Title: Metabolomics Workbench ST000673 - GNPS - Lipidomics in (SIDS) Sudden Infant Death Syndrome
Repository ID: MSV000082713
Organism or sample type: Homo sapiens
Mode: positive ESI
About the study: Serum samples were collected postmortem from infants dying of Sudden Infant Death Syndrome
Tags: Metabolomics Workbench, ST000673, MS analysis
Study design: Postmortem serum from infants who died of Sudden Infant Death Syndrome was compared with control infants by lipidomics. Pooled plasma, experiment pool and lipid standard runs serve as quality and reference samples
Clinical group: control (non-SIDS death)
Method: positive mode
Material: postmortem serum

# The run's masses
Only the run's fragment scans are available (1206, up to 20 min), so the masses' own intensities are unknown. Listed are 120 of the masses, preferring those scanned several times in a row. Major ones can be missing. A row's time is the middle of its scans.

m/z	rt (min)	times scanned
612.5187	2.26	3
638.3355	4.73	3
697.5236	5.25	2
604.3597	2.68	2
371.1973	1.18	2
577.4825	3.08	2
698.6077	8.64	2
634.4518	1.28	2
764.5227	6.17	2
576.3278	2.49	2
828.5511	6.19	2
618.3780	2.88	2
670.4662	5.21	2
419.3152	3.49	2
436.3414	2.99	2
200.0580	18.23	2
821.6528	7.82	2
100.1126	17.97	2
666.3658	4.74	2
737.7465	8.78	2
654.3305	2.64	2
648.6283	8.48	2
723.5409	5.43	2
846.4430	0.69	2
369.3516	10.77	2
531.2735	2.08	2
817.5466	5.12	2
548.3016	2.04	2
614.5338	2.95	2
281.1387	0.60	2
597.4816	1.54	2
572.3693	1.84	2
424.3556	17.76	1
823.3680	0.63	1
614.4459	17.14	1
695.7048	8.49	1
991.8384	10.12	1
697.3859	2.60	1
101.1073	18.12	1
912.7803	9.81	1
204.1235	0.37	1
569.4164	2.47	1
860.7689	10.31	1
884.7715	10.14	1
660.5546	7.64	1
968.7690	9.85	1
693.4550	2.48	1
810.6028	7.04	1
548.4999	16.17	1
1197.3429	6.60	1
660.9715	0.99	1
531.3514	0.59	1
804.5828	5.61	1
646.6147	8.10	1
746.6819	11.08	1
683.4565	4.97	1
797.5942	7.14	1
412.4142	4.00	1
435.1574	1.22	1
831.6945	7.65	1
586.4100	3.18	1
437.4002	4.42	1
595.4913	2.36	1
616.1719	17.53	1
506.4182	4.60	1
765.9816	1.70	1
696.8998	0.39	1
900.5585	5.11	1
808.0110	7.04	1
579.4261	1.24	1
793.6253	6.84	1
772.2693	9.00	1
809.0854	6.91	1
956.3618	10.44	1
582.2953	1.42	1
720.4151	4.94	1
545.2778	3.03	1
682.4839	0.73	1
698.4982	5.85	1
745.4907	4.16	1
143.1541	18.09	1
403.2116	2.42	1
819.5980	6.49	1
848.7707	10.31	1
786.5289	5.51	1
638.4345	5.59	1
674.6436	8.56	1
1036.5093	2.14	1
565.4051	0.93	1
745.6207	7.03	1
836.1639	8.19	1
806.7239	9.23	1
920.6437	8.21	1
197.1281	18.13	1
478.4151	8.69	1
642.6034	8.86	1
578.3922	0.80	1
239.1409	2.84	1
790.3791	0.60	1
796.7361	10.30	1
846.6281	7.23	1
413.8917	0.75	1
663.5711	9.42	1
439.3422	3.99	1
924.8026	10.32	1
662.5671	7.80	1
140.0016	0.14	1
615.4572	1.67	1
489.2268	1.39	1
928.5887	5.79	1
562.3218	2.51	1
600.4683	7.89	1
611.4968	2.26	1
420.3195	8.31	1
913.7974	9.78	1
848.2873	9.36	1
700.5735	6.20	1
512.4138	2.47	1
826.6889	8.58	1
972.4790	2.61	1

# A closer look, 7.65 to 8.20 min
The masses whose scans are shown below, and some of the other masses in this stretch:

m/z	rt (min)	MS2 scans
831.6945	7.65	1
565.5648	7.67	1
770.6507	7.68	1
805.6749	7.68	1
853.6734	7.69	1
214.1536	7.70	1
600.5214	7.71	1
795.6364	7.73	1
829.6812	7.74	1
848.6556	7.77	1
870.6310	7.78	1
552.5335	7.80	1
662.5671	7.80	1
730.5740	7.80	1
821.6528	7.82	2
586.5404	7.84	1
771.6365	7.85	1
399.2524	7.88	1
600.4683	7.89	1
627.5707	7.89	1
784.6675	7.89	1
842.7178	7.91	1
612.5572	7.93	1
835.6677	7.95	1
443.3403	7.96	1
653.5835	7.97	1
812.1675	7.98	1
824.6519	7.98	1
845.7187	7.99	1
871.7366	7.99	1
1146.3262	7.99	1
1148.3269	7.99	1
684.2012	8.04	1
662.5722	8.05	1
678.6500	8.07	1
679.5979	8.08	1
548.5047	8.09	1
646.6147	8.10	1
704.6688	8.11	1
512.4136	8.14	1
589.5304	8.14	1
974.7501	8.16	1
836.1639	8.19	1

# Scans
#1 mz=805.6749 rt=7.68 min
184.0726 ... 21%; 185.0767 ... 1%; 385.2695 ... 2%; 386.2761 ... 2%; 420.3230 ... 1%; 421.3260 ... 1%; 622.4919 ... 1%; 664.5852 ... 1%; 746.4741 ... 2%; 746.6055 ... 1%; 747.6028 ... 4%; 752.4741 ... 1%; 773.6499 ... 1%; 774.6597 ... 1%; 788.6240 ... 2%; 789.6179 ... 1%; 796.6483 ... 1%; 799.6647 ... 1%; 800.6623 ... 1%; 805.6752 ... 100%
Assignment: Ion formula probably C45H94N2O7P+.
Annotated peaks:
- 805.6752 precursor
- 747.6028 C41H84N2O7P+ loss of C4H10
- 746.6055 C42H85NO7P+ loss of C3H9N
- 420.3230 C22H47NO4P+
- 184.0726 C5H15NO4P+

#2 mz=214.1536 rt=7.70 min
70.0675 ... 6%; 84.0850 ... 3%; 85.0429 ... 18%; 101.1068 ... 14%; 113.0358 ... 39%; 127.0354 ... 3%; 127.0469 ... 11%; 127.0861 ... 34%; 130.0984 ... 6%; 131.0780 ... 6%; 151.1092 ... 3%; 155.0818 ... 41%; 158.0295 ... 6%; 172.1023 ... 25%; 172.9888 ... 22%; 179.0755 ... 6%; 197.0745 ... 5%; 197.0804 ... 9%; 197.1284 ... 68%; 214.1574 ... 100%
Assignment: Precursor loses NH3 to 197.1284. By mass alone: 101.1068 C5H13N2+.

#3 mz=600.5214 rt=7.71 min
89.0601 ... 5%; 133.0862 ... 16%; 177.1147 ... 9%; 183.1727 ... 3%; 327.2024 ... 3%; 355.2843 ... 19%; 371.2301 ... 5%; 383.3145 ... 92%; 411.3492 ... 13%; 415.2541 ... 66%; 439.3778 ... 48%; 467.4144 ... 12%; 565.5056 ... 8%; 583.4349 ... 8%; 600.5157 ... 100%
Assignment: [M+NH4]+ of TG 32:0, C35H66O6 (rule-based lipid annotation).
Annotated peaks:
- 600.5157 precursor
- 467.4144 C32H53NO+•
- 439.3778 C27H51O4+ loss of C8H19NO2
- 411.3492 C25H47O4+ loss of C10H23NO2
- 383.3145 C23H43O4+
- 355.2843 C21H39O4+

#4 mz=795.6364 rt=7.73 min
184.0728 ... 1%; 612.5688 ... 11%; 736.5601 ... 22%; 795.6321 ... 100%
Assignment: Likely formula C44H89N2O6P ([M+Na]+, ion C44H89N2NaO6P+). Likely class: Sphingolipids.
Annotated peaks:
- 795.6321 precursor
- 736.5601 C41H80NNaO6P+ loss of C3H9N

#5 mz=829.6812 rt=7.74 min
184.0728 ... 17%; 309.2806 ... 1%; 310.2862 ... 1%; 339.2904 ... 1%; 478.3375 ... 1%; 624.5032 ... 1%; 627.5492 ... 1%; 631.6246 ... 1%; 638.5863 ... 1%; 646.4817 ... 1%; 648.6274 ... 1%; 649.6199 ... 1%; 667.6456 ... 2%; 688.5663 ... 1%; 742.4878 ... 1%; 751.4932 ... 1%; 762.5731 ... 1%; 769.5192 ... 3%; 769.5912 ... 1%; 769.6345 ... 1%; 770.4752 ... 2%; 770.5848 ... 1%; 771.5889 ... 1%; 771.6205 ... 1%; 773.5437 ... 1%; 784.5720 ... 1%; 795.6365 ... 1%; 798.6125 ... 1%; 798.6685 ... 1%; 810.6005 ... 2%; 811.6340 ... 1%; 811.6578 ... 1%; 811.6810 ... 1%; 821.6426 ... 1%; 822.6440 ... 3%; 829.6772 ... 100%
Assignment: Ion formula probably C47H94N2O7P+.
Annotated peaks:
- 829.6772 precursor
- 646.4817 C35H69NO7P+ loss of C12H25N
- 339.2904 C21H39O3+
- 309.2806 C20H37O2+
- 184.0728 C5H15NO4P+

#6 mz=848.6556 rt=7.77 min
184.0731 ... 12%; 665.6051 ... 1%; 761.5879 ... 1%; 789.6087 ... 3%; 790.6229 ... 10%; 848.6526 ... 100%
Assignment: Level 3: PC O-42:6 | C50H90NO7P | [M+H]+.
Annotated peaks:
- 848.6526 precursor
- 790.6229 C48H87O6P+•
- 789.6087 C47H84NO6P+•
- 184.0731 C5H15NO4P+

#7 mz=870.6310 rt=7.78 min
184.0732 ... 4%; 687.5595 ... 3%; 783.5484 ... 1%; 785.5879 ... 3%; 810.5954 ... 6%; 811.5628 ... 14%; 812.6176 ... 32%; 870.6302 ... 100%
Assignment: Appears at about the same time as scan 6, and together they fit one molecule, C50H90NO7P, as [M+H]+ there and [M+Na]+ here. So this ion is probably C50H90NNaO7P+.

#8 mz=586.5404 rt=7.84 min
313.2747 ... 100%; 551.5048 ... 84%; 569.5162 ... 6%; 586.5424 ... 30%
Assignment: The fragments point to diacylglycerol: DG 16:0_16:0, C35H68O5, [M+NH4]+.
Annotated peaks:
- 586.5424 precursor
- 569.5162 C35H69O5+ loss of NH3
- 551.5048 C35H67O4+ loss of H2O + NH3
- 313.2747 C19H37O3+

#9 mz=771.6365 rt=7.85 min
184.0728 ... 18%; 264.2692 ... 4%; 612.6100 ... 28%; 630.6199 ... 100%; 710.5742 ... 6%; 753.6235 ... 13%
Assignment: The ion is C44H88N2O6P+. Likely class: Organic phosphoric acids and derivatives.
Annotated peaks:
- 753.6235 C44H86N2O5P+ loss of H2O
- 630.6199 C42H80NO2+ loss of C2H8NO4P
- 612.6100 C42H78NO+
- 264.2692 C18H34N+
- 184.0728 C5H15NO4P+

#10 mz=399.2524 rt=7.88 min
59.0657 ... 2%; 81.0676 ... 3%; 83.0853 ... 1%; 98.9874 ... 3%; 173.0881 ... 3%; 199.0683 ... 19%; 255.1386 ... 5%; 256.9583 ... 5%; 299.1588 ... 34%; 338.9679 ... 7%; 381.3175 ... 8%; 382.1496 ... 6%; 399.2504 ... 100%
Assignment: Ion formula probably C18H40O7P+. The call may need more than this one scan.

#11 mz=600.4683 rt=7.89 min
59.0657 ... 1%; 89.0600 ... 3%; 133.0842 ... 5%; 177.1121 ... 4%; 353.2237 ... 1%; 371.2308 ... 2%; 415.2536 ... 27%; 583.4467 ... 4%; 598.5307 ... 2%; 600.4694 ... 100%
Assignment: [M+NH4]+ of C30H62O10; a weak lead is Polidocanol, CCCCCCCCCCCCOCCOCCOCCOCCOCCOCCOCCOCCOCCO or something close to it. The call may need more than this one scan.
Annotated peaks:
- 600.4694 precursor
- 415.2536 C18H39O10+ loss of C12H27N
- 177.1121 C8H17O4+
- 89.0600 C4H9O2+

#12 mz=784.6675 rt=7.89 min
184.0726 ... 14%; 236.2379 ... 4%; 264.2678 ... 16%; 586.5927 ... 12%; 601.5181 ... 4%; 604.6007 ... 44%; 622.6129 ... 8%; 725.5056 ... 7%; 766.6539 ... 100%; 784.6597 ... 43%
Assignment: Likely formula C46H89NO8 ([M+H]+, ion C46H90NO8+). Likely class: Sphingolipids.
Annotated peaks:
- 784.6597 precursor
- 766.6539 C46H88NO7+ loss of H2O
- 622.6129 C40H80NO3+ loss of C6H10O5
- 604.6007 C40H78NO2+ loss of C6H12O6
- 586.5927 C40H76NO+ loss of C6H14O7
- 264.2678 C18H34N+
- 236.2379 C16H30N+

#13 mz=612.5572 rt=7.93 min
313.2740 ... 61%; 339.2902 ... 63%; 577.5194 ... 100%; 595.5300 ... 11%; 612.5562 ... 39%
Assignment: The fragments point to diacylglycerol: DG 16:0_18:1, C37H70O5, [M+NH4]+.
Annotated peaks:
- 612.5562 precursor
- 595.5300 C37H71O5+ loss of NH3
- 577.5194 C37H69O4+ loss of H2O + NH3
- 339.2902 C21H39O3+
- 313.2740 C19H37O3+

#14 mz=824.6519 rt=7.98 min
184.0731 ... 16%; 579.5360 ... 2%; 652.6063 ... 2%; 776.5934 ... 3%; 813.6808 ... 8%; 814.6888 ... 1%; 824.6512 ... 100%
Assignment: ether phosphatidylcholine; PC O-40:4; C48H90NO7P; [M+H]+.
Annotated peaks:
- 824.6512 precursor
- 776.5934 C46H83NO6P+
- 652.6063 C44H78NO2+
- 579.5360 C37H71O4+
- 184.0731 C5H15NO4P+

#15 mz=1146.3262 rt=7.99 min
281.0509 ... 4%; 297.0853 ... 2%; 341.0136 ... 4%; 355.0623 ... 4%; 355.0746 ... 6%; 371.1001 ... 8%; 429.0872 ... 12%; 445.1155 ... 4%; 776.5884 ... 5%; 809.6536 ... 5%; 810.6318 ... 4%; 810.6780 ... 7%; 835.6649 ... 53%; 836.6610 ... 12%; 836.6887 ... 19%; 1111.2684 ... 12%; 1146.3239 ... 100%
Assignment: Likely siloxane background ion. This scan alone may not settle the call.

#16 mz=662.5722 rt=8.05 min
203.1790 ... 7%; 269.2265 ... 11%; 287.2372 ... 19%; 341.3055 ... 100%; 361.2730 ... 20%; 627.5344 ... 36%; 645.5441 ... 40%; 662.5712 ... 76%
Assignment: DG 18:0_20:4, C41H72O5, [M+NH4]+; diacylglycerol by its class-specific fragments. Chain lengths come from the fragments; sn-positions and double-bond positions are open.
Annotated peaks:
- 662.5712 precursor
- 645.5441 C41H73O5+ loss of NH3
- 627.5344 C41H71O4+ loss of H2O + NH3
- 361.2730 C23H37O3+
- 341.3055 C21H41O3+
- 287.2372 C20H31O+
- 269.2265 C20H29+
- 203.1790 C15H23+

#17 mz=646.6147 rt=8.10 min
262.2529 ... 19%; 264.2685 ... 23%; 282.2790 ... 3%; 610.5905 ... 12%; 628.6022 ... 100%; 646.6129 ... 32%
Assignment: Likely formula C42H79NO3 ([M+H]+, ion C42H80NO3+). Likely class: Sphingolipids.
Annotated peaks:
- 646.6129 precursor
- 628.6022 C42H78NO2+ loss of H2O
- 610.5905 C42H76NO+ loss of 2 H2O
- 264.2685 C18H34N+
- 262.2529 C18H32N+

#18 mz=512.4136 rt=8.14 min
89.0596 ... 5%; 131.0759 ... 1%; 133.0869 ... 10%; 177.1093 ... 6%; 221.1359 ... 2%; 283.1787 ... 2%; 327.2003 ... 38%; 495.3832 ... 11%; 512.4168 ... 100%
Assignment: By mass alone: 133.0869 C6H13O3+, 89.0596 C4H9O2+. Commonly read as 133.0869 (polyethylene glycol unit), though other structures fit.

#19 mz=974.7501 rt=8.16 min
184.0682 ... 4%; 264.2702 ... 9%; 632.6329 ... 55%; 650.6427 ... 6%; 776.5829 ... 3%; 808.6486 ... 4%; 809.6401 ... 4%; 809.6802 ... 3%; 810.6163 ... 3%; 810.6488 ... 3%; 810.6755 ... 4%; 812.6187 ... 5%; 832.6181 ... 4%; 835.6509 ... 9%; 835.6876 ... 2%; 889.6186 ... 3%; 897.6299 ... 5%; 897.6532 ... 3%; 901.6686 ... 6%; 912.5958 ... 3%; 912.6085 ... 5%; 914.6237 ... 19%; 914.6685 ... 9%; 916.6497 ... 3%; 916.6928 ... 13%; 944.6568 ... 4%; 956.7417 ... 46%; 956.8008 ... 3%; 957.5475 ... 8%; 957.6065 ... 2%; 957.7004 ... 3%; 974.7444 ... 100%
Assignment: Likely formula C54H103NO13 ([M+H]+, ion C54H104NO13+). Likely class: Sphingolipids.
Structure candidates for C54H103NO13 [M+H]+, most likely first:
- 10% CCCCCCCCCCCCCC=CC(O)C(COC1OC(CO)C(O)C(O)C1OC1OC(CO)C(O)C(O)C1O)NC(=O)CCCCCCCCCCCCCCCCCCCCCCC
- 7% CCCCCCCCCCCCCC=CC(O)C(COC1C(O)OC(COC2OC(CO)C(O)C(O)C2O)C(O)C1O)NC(=O)CCCCCCCCCCCCCCCCCCCCCCC
- 5% CCCCCCCCCCCCCC=CC(O)C(COC1OC(CO)C(O)C(OC2OC(CO)C(O)C(O)C2O)C1O)NC(=O)CCCCCCCCCCCCCCCCCCCCCCC
- 78% not listed
Annotated peaks:
- 974.7444 precursor
- 956.7417 C54H102NO12+ loss of H2O
- 914.6685 C51H94O13+•
- 835.6509 C46H91O12+ loss of C8H13NO
- 832.6181 C45H86NO12+ loss of C9H18O
- 810.6488 C47H88NO9+ loss of C7H16O4
- 808.6486 C44H90NO11+ loss of C10H14O2
- 650.6427 C42H84NO3+
- 632.6329 C42H82NO2+
- 264.2702 C18H34N+

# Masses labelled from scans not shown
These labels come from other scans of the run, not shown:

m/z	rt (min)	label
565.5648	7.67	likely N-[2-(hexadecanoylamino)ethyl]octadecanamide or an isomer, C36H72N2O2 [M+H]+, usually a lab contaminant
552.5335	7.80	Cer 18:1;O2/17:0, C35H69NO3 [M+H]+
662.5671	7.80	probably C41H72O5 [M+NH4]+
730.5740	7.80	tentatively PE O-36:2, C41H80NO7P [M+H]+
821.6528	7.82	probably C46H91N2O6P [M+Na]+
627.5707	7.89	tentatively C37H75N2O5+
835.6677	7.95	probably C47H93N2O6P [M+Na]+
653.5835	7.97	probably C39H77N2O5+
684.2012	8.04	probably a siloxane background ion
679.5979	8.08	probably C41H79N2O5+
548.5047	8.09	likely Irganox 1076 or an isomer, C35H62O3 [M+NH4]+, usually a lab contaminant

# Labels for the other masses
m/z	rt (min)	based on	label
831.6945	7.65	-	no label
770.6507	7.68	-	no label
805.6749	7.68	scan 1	tentatively C45H94N2O7P+
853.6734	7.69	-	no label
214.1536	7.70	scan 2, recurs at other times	no label (perhaps background, or a peak's tail)
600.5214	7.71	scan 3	TG 32:0, C35H66O6 [M+NH4]+
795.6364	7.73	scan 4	probably C44H89N2O6P [M+Na]+
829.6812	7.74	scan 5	tentatively C47H94N2O7P+
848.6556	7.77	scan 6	PC O-42:6, C50H90NO7P [M+H]+
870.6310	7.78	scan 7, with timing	probably [M+Na]+ of the molecule that gives 848.6556 (PC O-42:6)
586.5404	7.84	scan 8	DG 16:0_16:0, C35H68O5 [M+NH4]+
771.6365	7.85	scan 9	C44H88N2O6P+
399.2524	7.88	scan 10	tentatively C18H40O7P+
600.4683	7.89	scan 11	tentatively Polidocanol or an isomer, C30H62O10 [M+NH4]+, usually a lab contaminant
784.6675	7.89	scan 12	probably C46H89NO8 [M+H]+
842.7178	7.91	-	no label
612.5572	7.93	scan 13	DG 16:0_18:1, C37H70O5 [M+NH4]+
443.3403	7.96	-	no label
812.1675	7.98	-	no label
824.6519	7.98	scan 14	PC O-40:4, C48H90NO7P [M+H]+
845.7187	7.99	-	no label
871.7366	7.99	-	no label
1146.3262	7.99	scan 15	probably a siloxane background ion
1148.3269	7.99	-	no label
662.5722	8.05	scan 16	DG 18:0_20:4, C41H72O5 [M+NH4]+
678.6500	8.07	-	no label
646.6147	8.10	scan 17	probably C42H79NO3 [M+H]+
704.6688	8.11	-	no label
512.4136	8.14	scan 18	no label
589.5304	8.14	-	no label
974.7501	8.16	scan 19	probably C54H103NO13 [M+H]+
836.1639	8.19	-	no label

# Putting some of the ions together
- At 7.77 min, 2 masses probably come from one molecule, PC O-42:6 (C50H90NO7P): 848.6556 [M+H]+ and 870.6310 [M+Na]+.